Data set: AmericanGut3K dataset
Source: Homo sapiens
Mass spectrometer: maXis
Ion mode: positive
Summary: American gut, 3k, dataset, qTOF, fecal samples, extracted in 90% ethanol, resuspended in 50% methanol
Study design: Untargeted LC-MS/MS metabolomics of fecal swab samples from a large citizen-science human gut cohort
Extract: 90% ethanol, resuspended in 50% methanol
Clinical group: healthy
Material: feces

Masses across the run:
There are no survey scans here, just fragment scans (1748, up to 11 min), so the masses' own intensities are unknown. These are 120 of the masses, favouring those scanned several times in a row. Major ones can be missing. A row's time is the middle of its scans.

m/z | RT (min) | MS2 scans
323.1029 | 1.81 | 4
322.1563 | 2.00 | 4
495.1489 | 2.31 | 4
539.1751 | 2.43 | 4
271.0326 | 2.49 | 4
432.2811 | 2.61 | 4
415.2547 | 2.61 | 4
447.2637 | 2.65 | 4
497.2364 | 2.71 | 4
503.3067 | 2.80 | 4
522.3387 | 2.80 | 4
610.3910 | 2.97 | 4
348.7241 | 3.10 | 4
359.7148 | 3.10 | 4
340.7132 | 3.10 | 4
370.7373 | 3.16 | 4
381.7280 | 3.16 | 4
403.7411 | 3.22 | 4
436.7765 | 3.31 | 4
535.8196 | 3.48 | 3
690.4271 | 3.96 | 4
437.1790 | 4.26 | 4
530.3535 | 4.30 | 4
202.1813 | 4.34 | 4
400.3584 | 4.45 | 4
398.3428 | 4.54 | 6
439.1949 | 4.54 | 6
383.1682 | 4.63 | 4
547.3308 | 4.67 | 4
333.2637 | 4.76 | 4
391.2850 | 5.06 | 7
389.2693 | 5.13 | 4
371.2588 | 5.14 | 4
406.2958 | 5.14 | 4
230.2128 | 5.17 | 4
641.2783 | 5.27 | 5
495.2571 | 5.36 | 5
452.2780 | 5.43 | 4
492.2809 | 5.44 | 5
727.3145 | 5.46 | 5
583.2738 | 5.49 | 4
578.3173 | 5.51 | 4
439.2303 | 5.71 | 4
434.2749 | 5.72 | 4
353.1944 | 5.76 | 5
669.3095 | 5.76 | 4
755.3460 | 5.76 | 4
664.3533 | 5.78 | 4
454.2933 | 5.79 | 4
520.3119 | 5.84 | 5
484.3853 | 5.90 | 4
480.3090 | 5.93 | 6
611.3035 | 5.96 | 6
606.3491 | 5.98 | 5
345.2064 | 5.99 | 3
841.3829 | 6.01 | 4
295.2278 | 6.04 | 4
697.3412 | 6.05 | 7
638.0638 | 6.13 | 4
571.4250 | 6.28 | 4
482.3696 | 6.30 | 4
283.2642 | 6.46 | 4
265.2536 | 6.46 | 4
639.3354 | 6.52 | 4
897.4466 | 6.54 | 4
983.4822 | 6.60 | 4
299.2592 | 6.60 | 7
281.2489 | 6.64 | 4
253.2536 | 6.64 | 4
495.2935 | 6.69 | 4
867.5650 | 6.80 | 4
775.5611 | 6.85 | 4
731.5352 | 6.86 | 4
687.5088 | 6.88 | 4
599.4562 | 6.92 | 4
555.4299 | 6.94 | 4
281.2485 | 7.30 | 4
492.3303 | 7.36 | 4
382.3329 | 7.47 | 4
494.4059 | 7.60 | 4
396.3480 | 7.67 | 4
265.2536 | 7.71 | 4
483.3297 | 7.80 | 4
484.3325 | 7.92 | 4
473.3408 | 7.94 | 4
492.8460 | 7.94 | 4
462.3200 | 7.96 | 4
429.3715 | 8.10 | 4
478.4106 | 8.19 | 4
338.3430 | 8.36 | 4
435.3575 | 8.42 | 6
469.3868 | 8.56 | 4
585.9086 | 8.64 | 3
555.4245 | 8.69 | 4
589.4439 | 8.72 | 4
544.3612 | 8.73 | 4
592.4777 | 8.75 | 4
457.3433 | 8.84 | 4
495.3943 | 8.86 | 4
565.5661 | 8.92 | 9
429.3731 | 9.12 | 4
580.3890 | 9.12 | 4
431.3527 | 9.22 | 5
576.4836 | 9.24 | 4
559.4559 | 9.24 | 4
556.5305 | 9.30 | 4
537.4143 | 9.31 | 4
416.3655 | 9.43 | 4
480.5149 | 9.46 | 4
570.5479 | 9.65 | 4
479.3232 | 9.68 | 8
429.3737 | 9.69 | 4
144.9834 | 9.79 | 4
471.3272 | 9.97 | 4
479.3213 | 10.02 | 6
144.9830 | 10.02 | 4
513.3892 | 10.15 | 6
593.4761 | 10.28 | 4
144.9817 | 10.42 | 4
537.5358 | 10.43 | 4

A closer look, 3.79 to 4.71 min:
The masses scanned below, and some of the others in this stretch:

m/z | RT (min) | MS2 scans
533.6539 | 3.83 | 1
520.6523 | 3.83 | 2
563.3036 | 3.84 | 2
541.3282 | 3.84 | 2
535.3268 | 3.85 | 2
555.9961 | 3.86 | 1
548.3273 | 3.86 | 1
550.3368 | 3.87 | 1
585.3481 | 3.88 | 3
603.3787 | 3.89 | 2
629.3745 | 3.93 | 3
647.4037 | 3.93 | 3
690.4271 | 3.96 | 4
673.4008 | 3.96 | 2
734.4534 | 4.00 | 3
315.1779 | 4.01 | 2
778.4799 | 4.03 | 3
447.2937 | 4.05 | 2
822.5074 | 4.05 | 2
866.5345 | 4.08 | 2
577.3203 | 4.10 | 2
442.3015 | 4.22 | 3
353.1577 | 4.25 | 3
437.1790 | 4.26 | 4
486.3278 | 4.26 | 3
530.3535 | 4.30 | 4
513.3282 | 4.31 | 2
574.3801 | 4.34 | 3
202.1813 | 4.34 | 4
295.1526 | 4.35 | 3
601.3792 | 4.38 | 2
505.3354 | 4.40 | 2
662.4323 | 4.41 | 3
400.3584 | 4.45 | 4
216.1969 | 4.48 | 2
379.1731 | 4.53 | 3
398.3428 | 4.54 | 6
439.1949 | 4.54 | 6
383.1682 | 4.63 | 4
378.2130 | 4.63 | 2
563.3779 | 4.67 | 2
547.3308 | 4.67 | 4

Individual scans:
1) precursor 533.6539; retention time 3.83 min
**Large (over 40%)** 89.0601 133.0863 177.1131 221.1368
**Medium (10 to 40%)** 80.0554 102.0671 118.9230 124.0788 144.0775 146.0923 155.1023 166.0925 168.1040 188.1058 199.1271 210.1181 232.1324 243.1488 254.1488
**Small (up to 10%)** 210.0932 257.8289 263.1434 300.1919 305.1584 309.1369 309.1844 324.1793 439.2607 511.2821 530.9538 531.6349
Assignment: Low-mass fragments fit 89.0601 C4H9O2+. Often a marker: 89.0601 (polyethylene glycol unit); isomers are possible.

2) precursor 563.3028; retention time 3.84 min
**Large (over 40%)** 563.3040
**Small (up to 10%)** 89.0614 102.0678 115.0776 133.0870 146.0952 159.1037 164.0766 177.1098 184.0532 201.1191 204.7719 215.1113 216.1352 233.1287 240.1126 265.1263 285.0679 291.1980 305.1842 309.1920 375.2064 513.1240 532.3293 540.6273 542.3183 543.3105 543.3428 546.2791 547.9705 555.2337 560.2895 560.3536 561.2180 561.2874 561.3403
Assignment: Ion formula probably C27H47O12+. A better scan would help confirm this.

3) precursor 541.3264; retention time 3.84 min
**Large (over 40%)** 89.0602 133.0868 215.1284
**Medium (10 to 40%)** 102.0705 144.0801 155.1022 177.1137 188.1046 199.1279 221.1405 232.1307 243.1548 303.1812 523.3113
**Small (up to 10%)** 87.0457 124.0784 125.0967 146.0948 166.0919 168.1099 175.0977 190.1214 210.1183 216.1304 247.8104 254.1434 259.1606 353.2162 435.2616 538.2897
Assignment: Low-mass fragments fit 144.0801 C10H10N+, 125.0967 C8H13O+, 89.0602 C4H9O2+. Often a marker: 89.0602 (polyethylene glycol unit); isomers are possible.

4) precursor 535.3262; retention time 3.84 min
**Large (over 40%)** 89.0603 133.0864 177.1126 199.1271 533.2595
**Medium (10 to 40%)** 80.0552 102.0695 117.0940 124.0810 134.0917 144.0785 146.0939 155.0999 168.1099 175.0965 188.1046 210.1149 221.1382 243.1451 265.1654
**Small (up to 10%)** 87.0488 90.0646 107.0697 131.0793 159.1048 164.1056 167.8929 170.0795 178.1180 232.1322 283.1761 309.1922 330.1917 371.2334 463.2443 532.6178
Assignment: Low-mass fragments fit 107.0697 C4H11O3+, 89.0603 C4H9O2+. Often a marker: 89.0603 (polyethylene glycol unit); isomers are possible.

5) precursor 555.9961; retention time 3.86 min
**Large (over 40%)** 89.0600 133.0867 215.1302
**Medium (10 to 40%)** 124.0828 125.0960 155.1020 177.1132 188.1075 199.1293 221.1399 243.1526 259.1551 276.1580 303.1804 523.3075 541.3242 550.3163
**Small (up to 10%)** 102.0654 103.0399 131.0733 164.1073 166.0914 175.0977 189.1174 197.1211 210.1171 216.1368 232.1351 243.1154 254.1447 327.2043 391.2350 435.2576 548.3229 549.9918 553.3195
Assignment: Low-mass fragments fit 164.1073 C10H14NO+, 102.0654 C3H8N3O+, 89.0600 C4H9O2+. Often a marker: 89.0600 (polyethylene glycol unit); isomers are possible.

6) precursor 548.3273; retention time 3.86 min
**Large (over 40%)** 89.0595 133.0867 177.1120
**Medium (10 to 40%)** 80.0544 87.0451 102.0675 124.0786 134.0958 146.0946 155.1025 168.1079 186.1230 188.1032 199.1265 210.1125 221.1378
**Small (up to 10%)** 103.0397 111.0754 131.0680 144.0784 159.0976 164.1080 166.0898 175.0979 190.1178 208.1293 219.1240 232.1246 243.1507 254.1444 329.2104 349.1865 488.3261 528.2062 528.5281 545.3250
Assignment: Tentatively O=C(O)CCOCCOCCOCCOCCOCCOCCOCCOCCOCCOCCO (C23H46O13, [M+NH4]+). A better scan would help confirm this.
Annotated peaks: 89.0595 C4H9O2+; 103.0397 C4H7O3+; 177.1120 C8H17O4+; 210.1125 C11H16NO3+; 221.1378 C10H21O5+
Ranked candidates for C23H46O13 [M+NH4]+: O=C(O)CCOCCOCCOCCOCCOCCOCCOCCOCCOCCOCCO 63%; none of these 37%

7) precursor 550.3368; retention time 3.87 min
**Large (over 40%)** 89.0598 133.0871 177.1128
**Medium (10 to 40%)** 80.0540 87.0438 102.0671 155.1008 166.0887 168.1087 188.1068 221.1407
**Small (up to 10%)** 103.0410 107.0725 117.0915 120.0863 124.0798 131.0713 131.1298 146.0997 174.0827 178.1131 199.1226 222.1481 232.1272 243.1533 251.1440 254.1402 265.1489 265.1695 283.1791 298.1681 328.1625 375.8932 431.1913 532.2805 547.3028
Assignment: Low-mass fragments fit 131.1298 C5H15N4+, 117.0915 C6H13O2+, 89.0598 C4H9O2+, 87.0438 C4H7O2+. Often a marker: 89.0598 (polyethylene glycol unit); isomers are possible.

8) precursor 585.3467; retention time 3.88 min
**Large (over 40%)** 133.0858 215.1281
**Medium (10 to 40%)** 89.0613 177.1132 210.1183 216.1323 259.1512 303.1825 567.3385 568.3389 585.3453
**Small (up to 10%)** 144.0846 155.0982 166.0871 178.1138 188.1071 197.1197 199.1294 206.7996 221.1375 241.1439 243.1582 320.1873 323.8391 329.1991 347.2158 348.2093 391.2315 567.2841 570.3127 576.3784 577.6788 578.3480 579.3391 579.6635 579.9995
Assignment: Ion C27H53O13+, likely [M+H]+ of C27H52O13; structure open. A better scan would help confirm this.
Annotated peaks: 215.1281 C11H19O4+; 221.1375 C10H21O5+; 241.1439 C13H21O4+; 243.1582 C13H23O4+; 391.2315 C19H35O8+; 567.3385 C27H51O12+ (loss of H2O); 585.3453 precursor
Ranked candidates for C27H52O13 [M+H]+: C#CCOCCOCCOCCOCCOCCOCCOCCOCCOCCOCCOCCOCCO 35%; none of these 65%

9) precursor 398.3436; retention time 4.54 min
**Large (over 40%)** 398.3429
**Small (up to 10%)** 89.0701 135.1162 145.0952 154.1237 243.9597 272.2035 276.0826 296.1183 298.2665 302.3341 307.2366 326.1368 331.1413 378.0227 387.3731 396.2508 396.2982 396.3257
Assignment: Ion formula probably C27H44NO+. A better scan would help confirm this.

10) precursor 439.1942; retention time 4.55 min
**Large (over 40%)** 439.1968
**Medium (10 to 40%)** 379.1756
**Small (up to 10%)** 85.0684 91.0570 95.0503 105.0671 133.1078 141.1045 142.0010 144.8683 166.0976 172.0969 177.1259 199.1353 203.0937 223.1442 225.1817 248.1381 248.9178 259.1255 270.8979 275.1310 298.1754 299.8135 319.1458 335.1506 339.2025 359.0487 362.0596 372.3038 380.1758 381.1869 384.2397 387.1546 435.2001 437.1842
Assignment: Losses from the precursor: C2H8NO4P to 298.1754. Low-mass fragments fit 172.0969 C8H14NO3+.

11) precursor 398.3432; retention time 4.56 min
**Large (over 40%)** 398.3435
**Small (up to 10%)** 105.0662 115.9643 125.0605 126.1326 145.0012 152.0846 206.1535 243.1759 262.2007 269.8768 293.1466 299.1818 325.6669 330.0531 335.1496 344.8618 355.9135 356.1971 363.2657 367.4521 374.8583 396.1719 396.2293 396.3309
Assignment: Ion formula C27H44NO+; adduct and structure open. A better scan would help confirm this.

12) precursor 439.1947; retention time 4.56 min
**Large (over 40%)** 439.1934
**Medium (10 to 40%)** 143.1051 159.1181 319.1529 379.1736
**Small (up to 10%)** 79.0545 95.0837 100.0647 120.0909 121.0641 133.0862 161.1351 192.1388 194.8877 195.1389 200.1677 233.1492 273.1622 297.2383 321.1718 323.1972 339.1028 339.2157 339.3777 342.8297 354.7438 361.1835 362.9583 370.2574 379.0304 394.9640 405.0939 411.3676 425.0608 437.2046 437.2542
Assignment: Ion formula probably C20H32NaO9+. A better scan would help confirm this.

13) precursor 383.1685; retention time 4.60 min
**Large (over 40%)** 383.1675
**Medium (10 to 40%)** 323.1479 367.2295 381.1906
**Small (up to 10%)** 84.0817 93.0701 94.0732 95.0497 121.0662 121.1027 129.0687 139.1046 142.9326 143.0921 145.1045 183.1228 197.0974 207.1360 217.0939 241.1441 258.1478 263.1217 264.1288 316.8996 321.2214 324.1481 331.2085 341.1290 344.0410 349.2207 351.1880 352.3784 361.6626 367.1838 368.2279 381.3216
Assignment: Ion formula probably C17H28NaO8+. A better scan would help confirm this.

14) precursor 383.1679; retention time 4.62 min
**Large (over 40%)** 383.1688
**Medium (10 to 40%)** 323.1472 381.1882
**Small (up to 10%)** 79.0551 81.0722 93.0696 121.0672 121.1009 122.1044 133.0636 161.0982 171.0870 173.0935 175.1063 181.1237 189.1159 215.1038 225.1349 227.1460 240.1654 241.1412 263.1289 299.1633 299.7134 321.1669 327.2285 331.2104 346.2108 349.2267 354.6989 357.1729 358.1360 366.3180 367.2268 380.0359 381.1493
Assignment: Ion formula probably C17H28NaO8+.
Annotated peaks: 93.0696 C7H9+; 121.1009 C9H13+; 133.0636 C9H9O+; 173.0935 C10H14NaO+; 215.1038 C12H16NaO2+; 241.1412 C11H22NaO4+; 263.1289 C15H19O4+; 321.1669 C16H26NaO5+ (loss of CH2O3); 383.1688 precursor

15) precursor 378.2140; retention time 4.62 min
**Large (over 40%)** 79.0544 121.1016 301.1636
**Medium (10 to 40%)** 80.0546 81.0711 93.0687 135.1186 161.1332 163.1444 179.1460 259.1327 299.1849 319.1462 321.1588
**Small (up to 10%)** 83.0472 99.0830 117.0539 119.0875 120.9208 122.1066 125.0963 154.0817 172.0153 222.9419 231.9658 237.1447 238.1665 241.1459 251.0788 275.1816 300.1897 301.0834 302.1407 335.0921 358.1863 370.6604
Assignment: Ion C17H32NO8+, likely [M+NH4]+ of C17H28O8; structure open. A better scan would help confirm this.
Annotated peaks: 79.0544 C6H7+; 93.0687 C7H9+; 117.0539 C5H9O3+; 121.1016 C9H13+; 125.0963 C8H13O+; 259.1327 C16H19O3+; 299.1849 C16H27O5+ (loss of CH5NO3); 301.1636 C15H25O6+ (loss of C2H7NO2)
Ranked candidates for C17H28O8 [M+NH4]+: [5-acetyloxy-3,3-bis(2-acetyloxyethyl)pentyl] acetate, CC(=O)OCCC(CCOC(C)=O)(CCOC(C)=O)CCOC(C)=O 12%; 4,6,8-triacetyloxynonan-2-yl acetate, CC(=O)OC(C)CC(CC(CC(C)OC(C)=O)OC(C)=O)OC(C)=O 9%; [(2R,3R,4R,5S)-3,4,5-triacetyloxynonan-2-yl] acetate, CCCCC(OC(C)=O)C(OC(C)=O)C(OC(C)=O)C(C)OC(C)=O 5%; none of these 74%

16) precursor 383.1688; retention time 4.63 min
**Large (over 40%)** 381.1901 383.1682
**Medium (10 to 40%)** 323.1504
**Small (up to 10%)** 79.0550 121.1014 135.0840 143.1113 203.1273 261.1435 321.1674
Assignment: Elutes with scan 15, and the two masses fit one molecule, C17H28O8, as [M+NH4]+ there and [M+Na]+ here. That would make the ion C17H28NaO8+.

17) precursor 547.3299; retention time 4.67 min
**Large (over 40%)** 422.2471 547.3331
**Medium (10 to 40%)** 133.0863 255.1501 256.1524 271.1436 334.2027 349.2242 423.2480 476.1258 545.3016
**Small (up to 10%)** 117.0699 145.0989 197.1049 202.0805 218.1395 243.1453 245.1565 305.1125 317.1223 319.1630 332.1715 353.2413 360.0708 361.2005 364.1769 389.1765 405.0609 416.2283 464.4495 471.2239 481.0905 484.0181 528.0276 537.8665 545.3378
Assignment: Low-mass fragments fit 117.0699 C9H9+.

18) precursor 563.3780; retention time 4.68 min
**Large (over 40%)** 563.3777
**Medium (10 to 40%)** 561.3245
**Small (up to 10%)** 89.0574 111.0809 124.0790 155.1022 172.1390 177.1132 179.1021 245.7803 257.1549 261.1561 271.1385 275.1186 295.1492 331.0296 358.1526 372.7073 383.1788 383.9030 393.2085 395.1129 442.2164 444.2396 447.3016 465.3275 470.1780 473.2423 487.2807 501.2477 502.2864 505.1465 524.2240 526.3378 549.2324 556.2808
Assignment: Ion formula probably C27H56NaO10+. Another ion of the same compound would help confirm this.

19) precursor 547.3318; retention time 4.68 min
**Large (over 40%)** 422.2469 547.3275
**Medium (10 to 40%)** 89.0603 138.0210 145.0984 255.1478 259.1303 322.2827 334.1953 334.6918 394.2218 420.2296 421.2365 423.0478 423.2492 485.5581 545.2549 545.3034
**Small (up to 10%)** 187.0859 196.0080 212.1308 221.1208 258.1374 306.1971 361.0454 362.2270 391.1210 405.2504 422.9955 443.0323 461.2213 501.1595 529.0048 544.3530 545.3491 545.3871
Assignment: Ion formula probably C32H43N4O4+. A better scan would help confirm this.
Annotated peaks: 187.0859 C11H11N2O+; 212.1308 C14H16N2+•; 221.1208 C16H15N+•; 255.1478 C16H19N2O+; 258.1374 C15H18N2O2+•; 259.1303 C14H17N3O2+•; 322.2827 C19H36N3O+; 394.2218 C24H30N2O3+•; 421.2365 C27H33O4+; 422.2469 C30H32NO+; 547.3275 precursor

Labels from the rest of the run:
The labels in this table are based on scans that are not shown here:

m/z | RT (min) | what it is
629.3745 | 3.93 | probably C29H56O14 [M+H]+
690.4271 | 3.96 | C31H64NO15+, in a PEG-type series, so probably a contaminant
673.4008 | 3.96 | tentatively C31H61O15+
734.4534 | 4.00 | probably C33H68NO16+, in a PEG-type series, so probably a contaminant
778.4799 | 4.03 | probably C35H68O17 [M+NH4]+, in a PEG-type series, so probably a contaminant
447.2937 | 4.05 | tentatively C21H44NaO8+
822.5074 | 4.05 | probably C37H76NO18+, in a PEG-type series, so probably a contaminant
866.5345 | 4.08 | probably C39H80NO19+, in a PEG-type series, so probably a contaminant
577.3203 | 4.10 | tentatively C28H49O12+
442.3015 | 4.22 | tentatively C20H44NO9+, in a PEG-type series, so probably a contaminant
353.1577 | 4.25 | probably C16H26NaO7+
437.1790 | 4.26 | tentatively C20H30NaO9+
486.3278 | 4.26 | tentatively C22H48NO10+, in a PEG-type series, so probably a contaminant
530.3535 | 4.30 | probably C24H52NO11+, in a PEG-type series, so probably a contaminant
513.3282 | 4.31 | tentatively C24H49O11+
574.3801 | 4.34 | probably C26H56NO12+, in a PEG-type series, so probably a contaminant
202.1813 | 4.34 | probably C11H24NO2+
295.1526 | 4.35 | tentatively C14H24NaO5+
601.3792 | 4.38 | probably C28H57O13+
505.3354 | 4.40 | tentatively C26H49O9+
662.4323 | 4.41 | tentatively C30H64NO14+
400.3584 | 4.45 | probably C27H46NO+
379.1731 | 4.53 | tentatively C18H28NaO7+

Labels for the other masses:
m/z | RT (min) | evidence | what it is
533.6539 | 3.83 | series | likely a PEG-type polymer or detergent, one of a series 44.026 Da apart in neutral mass
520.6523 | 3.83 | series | likely a PEG-type polymer or detergent, one of a series 44.026 Da apart in neutral mass
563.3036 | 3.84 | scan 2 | tentatively C27H47O12+
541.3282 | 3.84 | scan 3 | not assigned
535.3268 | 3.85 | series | likely a PEG-type polymer or detergent, one of a series 44.026 Da apart in neutral mass
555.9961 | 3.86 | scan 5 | not assigned
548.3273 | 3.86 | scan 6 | tentatively O=C(O)CCOCCOCCOCCOCCOCCOCCOCCOCCOCCOCCO, C23H46O13 [M+NH4]+, usually a lab contaminant
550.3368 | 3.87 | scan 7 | not assigned
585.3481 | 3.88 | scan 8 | probably C27H52O13 [M+H]+
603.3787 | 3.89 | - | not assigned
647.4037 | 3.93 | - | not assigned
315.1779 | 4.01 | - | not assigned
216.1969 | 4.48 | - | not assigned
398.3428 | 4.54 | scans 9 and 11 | tentatively C27H44NO+
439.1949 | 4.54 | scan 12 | tentatively C20H32NaO9+
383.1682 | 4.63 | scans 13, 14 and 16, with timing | probably [M+Na]+ of the molecule that gives 378.2130 (C17H28O8)
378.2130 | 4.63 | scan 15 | probably C17H28O8 [M+NH4]+
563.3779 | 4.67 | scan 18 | tentatively C27H56NaO10+
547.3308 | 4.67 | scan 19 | tentatively C32H43N4O4+

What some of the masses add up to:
- At 4.63 min, 2 masses probably come from one molecule, C17H28O8: 378.2130 [M+NH4]+ and 383.1682 [M+Na]+.